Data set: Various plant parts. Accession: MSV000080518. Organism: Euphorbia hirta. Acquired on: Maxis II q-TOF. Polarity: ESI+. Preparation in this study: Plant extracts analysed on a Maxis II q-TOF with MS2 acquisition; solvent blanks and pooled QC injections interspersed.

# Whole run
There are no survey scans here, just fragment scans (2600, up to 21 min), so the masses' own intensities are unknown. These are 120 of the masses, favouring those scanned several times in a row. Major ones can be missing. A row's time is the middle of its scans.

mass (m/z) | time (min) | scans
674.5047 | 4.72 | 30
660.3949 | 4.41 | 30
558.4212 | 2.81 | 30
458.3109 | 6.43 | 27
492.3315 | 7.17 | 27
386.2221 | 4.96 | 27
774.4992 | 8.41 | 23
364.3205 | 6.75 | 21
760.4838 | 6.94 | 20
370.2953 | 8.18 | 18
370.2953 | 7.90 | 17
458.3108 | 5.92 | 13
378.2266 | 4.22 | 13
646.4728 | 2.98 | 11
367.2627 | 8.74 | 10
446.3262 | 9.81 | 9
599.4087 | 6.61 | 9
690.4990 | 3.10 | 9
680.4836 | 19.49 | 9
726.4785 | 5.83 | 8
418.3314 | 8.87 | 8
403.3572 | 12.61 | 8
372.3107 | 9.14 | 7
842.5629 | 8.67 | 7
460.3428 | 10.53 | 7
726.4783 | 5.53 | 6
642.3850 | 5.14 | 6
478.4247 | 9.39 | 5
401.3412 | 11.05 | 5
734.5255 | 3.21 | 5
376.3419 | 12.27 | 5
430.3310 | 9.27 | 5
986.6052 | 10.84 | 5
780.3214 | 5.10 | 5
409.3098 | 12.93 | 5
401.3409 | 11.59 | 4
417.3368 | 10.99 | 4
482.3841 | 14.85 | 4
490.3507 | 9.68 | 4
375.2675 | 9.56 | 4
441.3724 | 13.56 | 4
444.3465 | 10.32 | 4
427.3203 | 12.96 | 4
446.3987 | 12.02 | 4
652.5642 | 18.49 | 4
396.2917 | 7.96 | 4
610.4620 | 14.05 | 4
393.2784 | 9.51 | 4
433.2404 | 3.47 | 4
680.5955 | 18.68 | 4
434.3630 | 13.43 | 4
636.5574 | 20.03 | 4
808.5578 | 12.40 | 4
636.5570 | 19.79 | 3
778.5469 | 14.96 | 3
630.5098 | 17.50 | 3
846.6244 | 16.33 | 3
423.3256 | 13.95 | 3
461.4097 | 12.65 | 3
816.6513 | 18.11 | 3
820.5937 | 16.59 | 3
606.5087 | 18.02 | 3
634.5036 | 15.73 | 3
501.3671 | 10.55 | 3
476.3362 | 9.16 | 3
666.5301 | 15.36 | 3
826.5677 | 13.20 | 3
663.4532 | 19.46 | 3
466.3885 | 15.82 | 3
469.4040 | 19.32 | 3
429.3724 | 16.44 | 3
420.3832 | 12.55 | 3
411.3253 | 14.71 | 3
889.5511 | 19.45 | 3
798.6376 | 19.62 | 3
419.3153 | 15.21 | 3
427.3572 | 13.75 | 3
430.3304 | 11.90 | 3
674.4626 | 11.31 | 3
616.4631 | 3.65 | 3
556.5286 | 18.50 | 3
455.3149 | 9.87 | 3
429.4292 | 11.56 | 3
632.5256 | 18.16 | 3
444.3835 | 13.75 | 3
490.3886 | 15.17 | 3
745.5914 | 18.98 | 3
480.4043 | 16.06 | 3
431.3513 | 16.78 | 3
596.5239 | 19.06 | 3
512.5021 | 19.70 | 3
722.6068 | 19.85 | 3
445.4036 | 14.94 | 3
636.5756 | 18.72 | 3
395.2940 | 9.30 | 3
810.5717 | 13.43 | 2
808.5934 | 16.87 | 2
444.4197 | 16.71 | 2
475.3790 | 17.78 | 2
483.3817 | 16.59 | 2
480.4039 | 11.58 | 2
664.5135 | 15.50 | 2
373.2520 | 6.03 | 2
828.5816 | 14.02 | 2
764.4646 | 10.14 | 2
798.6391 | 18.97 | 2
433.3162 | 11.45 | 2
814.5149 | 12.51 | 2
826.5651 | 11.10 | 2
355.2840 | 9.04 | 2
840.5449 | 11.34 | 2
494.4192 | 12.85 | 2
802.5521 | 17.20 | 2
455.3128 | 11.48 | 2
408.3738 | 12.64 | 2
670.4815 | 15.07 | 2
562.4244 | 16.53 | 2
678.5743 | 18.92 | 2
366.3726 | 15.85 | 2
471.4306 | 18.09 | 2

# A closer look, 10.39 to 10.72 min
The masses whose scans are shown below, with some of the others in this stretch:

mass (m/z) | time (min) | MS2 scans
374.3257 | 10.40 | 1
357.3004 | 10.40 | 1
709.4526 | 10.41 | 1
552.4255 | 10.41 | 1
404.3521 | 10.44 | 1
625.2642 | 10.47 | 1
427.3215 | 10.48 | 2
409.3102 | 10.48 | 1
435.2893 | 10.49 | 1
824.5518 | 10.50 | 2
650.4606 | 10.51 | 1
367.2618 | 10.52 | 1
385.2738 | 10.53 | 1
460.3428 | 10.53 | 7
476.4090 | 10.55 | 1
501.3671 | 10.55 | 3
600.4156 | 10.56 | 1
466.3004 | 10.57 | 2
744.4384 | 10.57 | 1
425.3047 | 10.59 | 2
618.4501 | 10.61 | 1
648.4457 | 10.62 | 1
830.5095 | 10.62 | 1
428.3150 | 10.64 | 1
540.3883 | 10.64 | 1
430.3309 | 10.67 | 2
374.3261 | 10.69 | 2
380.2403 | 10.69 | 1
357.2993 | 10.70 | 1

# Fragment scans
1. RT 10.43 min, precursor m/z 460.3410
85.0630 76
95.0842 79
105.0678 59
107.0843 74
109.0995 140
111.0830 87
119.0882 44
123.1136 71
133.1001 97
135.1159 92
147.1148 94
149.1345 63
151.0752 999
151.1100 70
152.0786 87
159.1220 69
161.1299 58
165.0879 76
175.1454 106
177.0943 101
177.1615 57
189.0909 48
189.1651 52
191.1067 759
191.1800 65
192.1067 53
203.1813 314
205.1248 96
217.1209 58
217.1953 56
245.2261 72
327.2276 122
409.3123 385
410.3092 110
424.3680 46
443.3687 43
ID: Low-mass fragments fit 151.0752 C9H11O2+.

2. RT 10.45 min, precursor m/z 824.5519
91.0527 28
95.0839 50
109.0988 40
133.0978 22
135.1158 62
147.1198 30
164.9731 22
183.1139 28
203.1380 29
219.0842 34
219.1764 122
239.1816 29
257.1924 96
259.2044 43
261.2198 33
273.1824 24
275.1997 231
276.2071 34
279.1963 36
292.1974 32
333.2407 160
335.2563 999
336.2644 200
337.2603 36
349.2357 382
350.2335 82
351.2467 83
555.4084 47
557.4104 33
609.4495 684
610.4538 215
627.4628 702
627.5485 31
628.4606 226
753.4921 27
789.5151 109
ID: Mass differences fit H2O + NH3 to 789.5151.

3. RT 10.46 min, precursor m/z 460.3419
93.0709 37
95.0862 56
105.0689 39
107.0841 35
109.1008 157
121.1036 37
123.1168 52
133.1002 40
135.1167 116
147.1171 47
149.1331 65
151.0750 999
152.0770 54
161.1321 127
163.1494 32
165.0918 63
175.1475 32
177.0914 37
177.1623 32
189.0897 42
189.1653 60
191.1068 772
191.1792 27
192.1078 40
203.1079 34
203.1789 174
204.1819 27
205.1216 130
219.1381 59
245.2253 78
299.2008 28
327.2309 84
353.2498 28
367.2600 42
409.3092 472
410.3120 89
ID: Ion formula probably C28H46NO4+. Confidence 0.65.
Fragment ions: m/z 95.0862 C7H11+; m/z 109.1008 C8H13+; m/z 147.1171 C11H15+; m/z 151.0750 C9H11O2+; m/z 189.0897 C12H13O2+; m/z 191.1068 C12H15O2+; m/z 203.1789 C15H23+; m/z 205.1216 C13H17O2+; m/z 219.1381 C14H19O2+; m/z 245.2253 C18H29+; m/z 327.2309 C22H31O2+

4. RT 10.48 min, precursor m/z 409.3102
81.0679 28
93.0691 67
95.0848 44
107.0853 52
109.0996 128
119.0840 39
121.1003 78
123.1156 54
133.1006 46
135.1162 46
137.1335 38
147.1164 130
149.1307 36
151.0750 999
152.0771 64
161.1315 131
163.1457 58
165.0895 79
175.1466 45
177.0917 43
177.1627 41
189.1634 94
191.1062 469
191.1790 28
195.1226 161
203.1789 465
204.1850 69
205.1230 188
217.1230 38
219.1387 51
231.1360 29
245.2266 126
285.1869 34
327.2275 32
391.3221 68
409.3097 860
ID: Composition C28H41O2+; not identified further. Confidence 0.99. Likely class: Prenol lipids.
Fragment ions: m/z 93.0691 C7H9+; m/z 95.0848 C7H11+; m/z 107.0853 C8H11+; m/z 147.1164 C11H15+; m/z 151.0750 C9H11O2+; m/z 177.1627 C13H21+; m/z 189.1634 C14H21+; m/z 191.1062 C12H15O2+; m/z 203.1789 C15H23+; m/z 245.2266 C18H29+; m/z 409.3097 C28H41O2+ precursor

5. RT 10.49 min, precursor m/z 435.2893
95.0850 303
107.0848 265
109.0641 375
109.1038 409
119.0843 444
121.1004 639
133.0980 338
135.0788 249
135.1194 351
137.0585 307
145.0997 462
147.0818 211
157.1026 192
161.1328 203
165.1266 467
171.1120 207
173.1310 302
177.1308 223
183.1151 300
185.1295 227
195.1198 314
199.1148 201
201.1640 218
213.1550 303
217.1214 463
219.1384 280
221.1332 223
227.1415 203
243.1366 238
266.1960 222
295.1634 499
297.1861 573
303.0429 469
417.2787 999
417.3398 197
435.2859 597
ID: Ion formula probably C29H39O3+.

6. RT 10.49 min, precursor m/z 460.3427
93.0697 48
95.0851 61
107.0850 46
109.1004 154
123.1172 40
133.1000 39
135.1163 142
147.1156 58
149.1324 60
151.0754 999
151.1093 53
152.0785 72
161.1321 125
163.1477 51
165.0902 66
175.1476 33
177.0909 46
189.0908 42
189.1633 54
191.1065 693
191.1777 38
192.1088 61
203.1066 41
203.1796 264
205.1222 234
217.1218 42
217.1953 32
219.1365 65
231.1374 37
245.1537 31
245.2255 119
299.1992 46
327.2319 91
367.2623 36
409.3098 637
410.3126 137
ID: Ion formula probably C28H46NO4+. Confidence 0.65.
Fragment ions: m/z 93.0697 C7H9+; m/z 95.0851 C7H11+; m/z 107.0850 C8H11+; m/z 109.1004 C8H13+; m/z 147.1156 C11H15+; m/z 151.0754 C9H11O2+; m/z 163.1477 C12H19+; m/z 165.0902 C10H13O2+; m/z 177.0909 C11H13O2+; m/z 189.0908 C12H13O2+; m/z 189.1633 C14H21+; m/z 191.1065 C12H15O2+; m/z 203.1066 C13H15O2+; m/z 203.1796 C15H23+; m/z 205.1222 C13H17O2+; m/z 217.1218 C14H17O2+; m/z 219.1365 C14H19O2+; m/z 245.2255 C18H29+; m/z 299.1992 C20H27O2+; m/z 327.2319 C22H31O2+

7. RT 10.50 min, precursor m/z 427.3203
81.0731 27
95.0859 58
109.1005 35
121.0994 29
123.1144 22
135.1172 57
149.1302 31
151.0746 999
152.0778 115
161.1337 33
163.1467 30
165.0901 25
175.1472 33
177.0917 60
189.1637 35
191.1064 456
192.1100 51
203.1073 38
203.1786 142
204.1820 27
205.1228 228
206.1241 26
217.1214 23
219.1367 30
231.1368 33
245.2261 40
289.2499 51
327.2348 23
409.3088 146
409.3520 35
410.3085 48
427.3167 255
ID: Composition C28H43O3+; not identified further. Confidence 1.00. Likely class: Prenol lipids.
Fragment ions: m/z 95.0859 C7H11+; m/z 151.0746 C9H11O2+; m/z 191.1064 C12H15O2+; m/z 203.1786 C15H23+; m/z 205.1228 C13H17O2+; m/z 409.3088 C28H41O2+ loss of H2O; m/z 427.3167 C28H43O3+ precursor
Structure candidates for C28H42O3 [M+H]+, most likely first: 13'-Hydroxy-gamma-tocotrienol, CC(=CCCC(C)=CCCC(C)=CCCC1(C)CCc2cc(O)c(C)c(C)c2O1)CO, p=0.12; CC(=CCCC1(C)CCc2cc(O)c(C)c(C)c2O1)CCC=C(C)CCC(=O)C(C)C (in silico), p=0.03; other, p=0.85

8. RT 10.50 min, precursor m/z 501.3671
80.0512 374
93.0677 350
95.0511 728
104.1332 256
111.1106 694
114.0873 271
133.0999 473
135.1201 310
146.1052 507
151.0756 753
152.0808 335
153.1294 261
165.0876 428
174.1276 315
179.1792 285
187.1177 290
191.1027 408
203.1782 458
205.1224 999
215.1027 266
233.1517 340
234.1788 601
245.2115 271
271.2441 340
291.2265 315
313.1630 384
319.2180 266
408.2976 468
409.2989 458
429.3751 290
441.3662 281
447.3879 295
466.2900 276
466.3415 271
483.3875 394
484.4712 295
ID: Low-mass fragments fit 174.1276 C12H16N+, 151.0756 C9H11O2+.

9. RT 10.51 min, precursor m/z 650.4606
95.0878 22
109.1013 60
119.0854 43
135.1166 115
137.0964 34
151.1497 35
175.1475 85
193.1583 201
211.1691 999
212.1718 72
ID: Ranked ion formulas (unconfirmed): C37H64NO8+ 0.42. Low-mass fragments fit 109.1013 C8H13+.

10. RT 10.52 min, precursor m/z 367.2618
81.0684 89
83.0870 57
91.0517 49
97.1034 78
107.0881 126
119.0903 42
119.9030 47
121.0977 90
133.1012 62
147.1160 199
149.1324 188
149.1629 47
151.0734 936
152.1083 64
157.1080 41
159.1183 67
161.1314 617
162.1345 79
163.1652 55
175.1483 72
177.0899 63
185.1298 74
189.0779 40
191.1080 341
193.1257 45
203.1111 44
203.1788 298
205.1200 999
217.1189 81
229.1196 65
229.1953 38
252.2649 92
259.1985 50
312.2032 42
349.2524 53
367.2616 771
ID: Ion formula probably C25H35O2+. This ion alone may not settle the call.

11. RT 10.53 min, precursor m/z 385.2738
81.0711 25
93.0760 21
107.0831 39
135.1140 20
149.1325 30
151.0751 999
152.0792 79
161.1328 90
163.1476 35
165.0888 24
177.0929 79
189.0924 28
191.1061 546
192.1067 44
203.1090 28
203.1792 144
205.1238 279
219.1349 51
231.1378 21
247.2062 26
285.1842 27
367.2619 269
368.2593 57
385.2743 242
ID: Composition C25H37O3+; not identified further. Confidence 1.00.
Fragment ions: m/z 151.0751 C9H11O2+; m/z 191.1061 C12H15O2+; m/z 203.1792 C15H23+; m/z 367.2619 C25H35O2+ loss of H2O; m/z 385.2743 C25H37O3+ precursor

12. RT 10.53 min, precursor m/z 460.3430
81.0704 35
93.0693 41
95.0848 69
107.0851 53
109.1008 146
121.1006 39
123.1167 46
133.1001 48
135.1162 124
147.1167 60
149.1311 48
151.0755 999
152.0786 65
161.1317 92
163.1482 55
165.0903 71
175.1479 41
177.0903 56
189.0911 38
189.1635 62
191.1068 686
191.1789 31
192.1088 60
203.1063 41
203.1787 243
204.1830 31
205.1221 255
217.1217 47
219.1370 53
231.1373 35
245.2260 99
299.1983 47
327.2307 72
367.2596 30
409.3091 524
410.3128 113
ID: Ion formula probably C28H46NO4+. Confidence 0.65.
Fragment ions: m/z 93.0693 C7H9+; m/z 95.0848 C7H11+; m/z 107.0851 C8H11+; m/z 109.1008 C8H13+; m/z 147.1167 C11H15+; m/z 151.0755 C9H11O2+; m/z 163.1482 C12H19+; m/z 165.0903 C10H13O2+; m/z 175.1479 C13H19+; m/z 177.0903 C11H13O2+; m/z 189.1635 C14H21+; m/z 191.1068 C12H15O2+; m/z 203.1063 C13H15O2+; m/z 203.1787 C15H23+; m/z 205.1221 C13H17O2+; m/z 217.1217 C14H17O2+; m/z 219.1370 C14H19O2+; m/z 245.2260 C18H29+; m/z 327.2307 C22H31O2+

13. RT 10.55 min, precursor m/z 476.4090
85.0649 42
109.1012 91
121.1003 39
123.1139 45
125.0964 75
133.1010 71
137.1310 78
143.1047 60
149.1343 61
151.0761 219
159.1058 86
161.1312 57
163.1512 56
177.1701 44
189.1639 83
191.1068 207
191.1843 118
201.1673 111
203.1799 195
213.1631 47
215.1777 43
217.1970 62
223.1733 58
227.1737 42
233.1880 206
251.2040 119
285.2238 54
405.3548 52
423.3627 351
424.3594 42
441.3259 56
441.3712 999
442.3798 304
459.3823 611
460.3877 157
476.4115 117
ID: Ion C30H54NO3+, likely [M+NH4]+ of C30H50O3; structure open. Confidence 0.95.
Fragment ions: m/z 85.0649 C5H9O+; m/z 109.1012 C8H13+; m/z 125.0964 C8H13O+; m/z 189.1639 C14H21+; m/z 191.1068 C12H15O2+; m/z 203.1799 C15H23+; m/z 213.1631 C16H21+; m/z 423.3627 C30H47O+ loss of 2 H2O + NH3; m/z 441.3712 C30H49O2+ loss of H2O + NH3; m/z 442.3798 C30H50O2+•; m/z 459.3823 C30H51O3+ loss of NH3; m/z 476.4115 C30H54NO3+ precursor

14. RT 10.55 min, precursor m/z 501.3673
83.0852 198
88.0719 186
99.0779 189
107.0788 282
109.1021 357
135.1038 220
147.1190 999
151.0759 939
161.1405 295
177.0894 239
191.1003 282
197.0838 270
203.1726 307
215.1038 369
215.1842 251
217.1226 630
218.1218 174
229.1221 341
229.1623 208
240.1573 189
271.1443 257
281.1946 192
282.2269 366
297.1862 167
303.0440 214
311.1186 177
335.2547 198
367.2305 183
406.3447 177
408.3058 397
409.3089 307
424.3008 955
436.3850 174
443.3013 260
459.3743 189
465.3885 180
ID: Low-mass fragments fit 83.0852 C6H11+.

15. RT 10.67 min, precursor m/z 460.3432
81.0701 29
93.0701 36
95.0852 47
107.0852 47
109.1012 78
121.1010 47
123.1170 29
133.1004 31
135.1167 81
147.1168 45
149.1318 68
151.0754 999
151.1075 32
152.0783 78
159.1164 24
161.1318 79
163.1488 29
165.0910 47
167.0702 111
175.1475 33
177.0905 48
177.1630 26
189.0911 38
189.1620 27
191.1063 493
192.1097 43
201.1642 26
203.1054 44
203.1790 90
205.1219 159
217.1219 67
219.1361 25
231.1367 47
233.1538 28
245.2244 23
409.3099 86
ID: Ion formula probably C28H46NO4+. Confidence 0.65.
Fragment ions: m/z 95.0852 C7H11+; m/z 107.0852 C8H11+; m/z 109.1012 C8H13+; m/z 147.1168 C11H15+; m/z 151.0754 C9H11O2+; m/z 165.0910 C10H13O2+; m/z 167.0702 C9H11O3+; m/z 177.0905 C11H13O2+; m/z 191.1063 C12H15O2+; m/z 203.1054 C13H15O2+; m/z 203.1790 C15H23+; m/z 205.1219 C13H17O2+; m/z 217.1219 C14H17O2+; m/z 231.1367 C15H19O2+

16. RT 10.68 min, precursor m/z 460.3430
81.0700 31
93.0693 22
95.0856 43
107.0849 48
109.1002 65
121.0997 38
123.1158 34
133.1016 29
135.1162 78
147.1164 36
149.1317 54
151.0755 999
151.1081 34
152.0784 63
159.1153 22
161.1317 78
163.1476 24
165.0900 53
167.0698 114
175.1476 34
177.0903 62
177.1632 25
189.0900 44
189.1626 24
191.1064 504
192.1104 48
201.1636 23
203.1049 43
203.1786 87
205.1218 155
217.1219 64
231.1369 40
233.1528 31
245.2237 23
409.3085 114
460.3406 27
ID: Ion formula probably C28H46NO4+. Confidence 0.65.
Fragment ions: m/z 95.0856 C7H11+; m/z 107.0849 C8H11+; m/z 109.1002 C8H13+; m/z 151.0755 C9H11O2+; m/z 165.0900 C10H13O2+; m/z 167.0698 C9H11O3+; m/z 177.0903 C11H13O2+; m/z 189.0900 C12H13O2+; m/z 191.1064 C12H15O2+; m/z 203.1786 C15H23+; m/z 205.1218 C13H17O2+; m/z 217.1219 C14H17O2+; m/z 231.1369 C15H19O2+; m/z 460.3406 C28H46NO4+ precursor

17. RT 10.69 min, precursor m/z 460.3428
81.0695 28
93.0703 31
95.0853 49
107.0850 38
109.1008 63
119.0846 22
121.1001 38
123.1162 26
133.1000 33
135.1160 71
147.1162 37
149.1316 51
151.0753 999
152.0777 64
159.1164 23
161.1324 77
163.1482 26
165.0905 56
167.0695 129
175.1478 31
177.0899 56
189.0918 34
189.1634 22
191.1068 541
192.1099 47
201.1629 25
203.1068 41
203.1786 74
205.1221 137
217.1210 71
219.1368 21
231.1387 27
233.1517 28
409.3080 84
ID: Ion formula probably C28H46NO4+. Confidence 0.65.
Fragment ions: m/z 95.0853 C7H11+; m/z 109.1008 C8H13+; m/z 151.0753 C9H11O2+; m/z 165.0905 C10H13O2+; m/z 167.0695 C9H11O3+; m/z 177.0899 C11H13O2+; m/z 191.1068 C12H15O2+; m/z 203.1068 C13H15O2+; m/z 203.1786 C15H23+; m/z 205.1221 C13H17O2+; m/z 217.1210 C14H17O2+

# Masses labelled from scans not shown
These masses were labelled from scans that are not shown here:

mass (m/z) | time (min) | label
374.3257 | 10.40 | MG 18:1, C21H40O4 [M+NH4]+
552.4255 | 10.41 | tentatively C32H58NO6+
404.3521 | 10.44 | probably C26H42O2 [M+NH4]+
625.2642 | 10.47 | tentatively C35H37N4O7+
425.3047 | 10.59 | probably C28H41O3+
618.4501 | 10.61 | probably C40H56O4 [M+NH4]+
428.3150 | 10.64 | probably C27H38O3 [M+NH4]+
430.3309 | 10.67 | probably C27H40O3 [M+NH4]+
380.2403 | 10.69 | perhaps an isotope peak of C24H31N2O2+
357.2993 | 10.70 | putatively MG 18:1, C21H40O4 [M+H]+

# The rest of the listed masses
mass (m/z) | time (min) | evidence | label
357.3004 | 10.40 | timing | probably [M+H]+ of the molecule that gives 374.3257 (MG 18:1)
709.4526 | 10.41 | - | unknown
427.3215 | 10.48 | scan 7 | C28H43O3+
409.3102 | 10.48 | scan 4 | C28H41O2+
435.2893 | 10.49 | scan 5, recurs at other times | tentatively C29H39O3+ (perhaps background, or a peak's tail)
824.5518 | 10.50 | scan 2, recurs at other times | unknown (perhaps background, or a peak's tail)
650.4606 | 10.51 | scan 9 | unknown
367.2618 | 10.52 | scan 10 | tentatively C25H35O2+
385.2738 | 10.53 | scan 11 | C25H37O3+
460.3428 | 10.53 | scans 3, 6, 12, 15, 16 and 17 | tentatively C28H46NO4+
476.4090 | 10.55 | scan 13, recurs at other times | probably C30H50O3 [M+NH4]+ (perhaps background, or a peak's tail)
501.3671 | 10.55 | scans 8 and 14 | unknown
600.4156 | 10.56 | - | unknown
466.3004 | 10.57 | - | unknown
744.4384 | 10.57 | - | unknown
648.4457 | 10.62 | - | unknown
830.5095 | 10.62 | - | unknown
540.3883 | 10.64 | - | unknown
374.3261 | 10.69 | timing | probably [M+NH4]+ of the molecule that gives 357.2993 (putatively MG 18:1)

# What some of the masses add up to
- At 10.40 min, 2 masses probably come from one molecule, MG 18:1 (C21H40O4): 374.3257 [M+NH4]+ and 357.3004 [M+H]+.
- At 10.70 min, 2 masses probably come from one molecule, putatively MG 18:1 (C21H40O4): 357.2993 [M+H]+ and 374.3261 [M+NH4]+.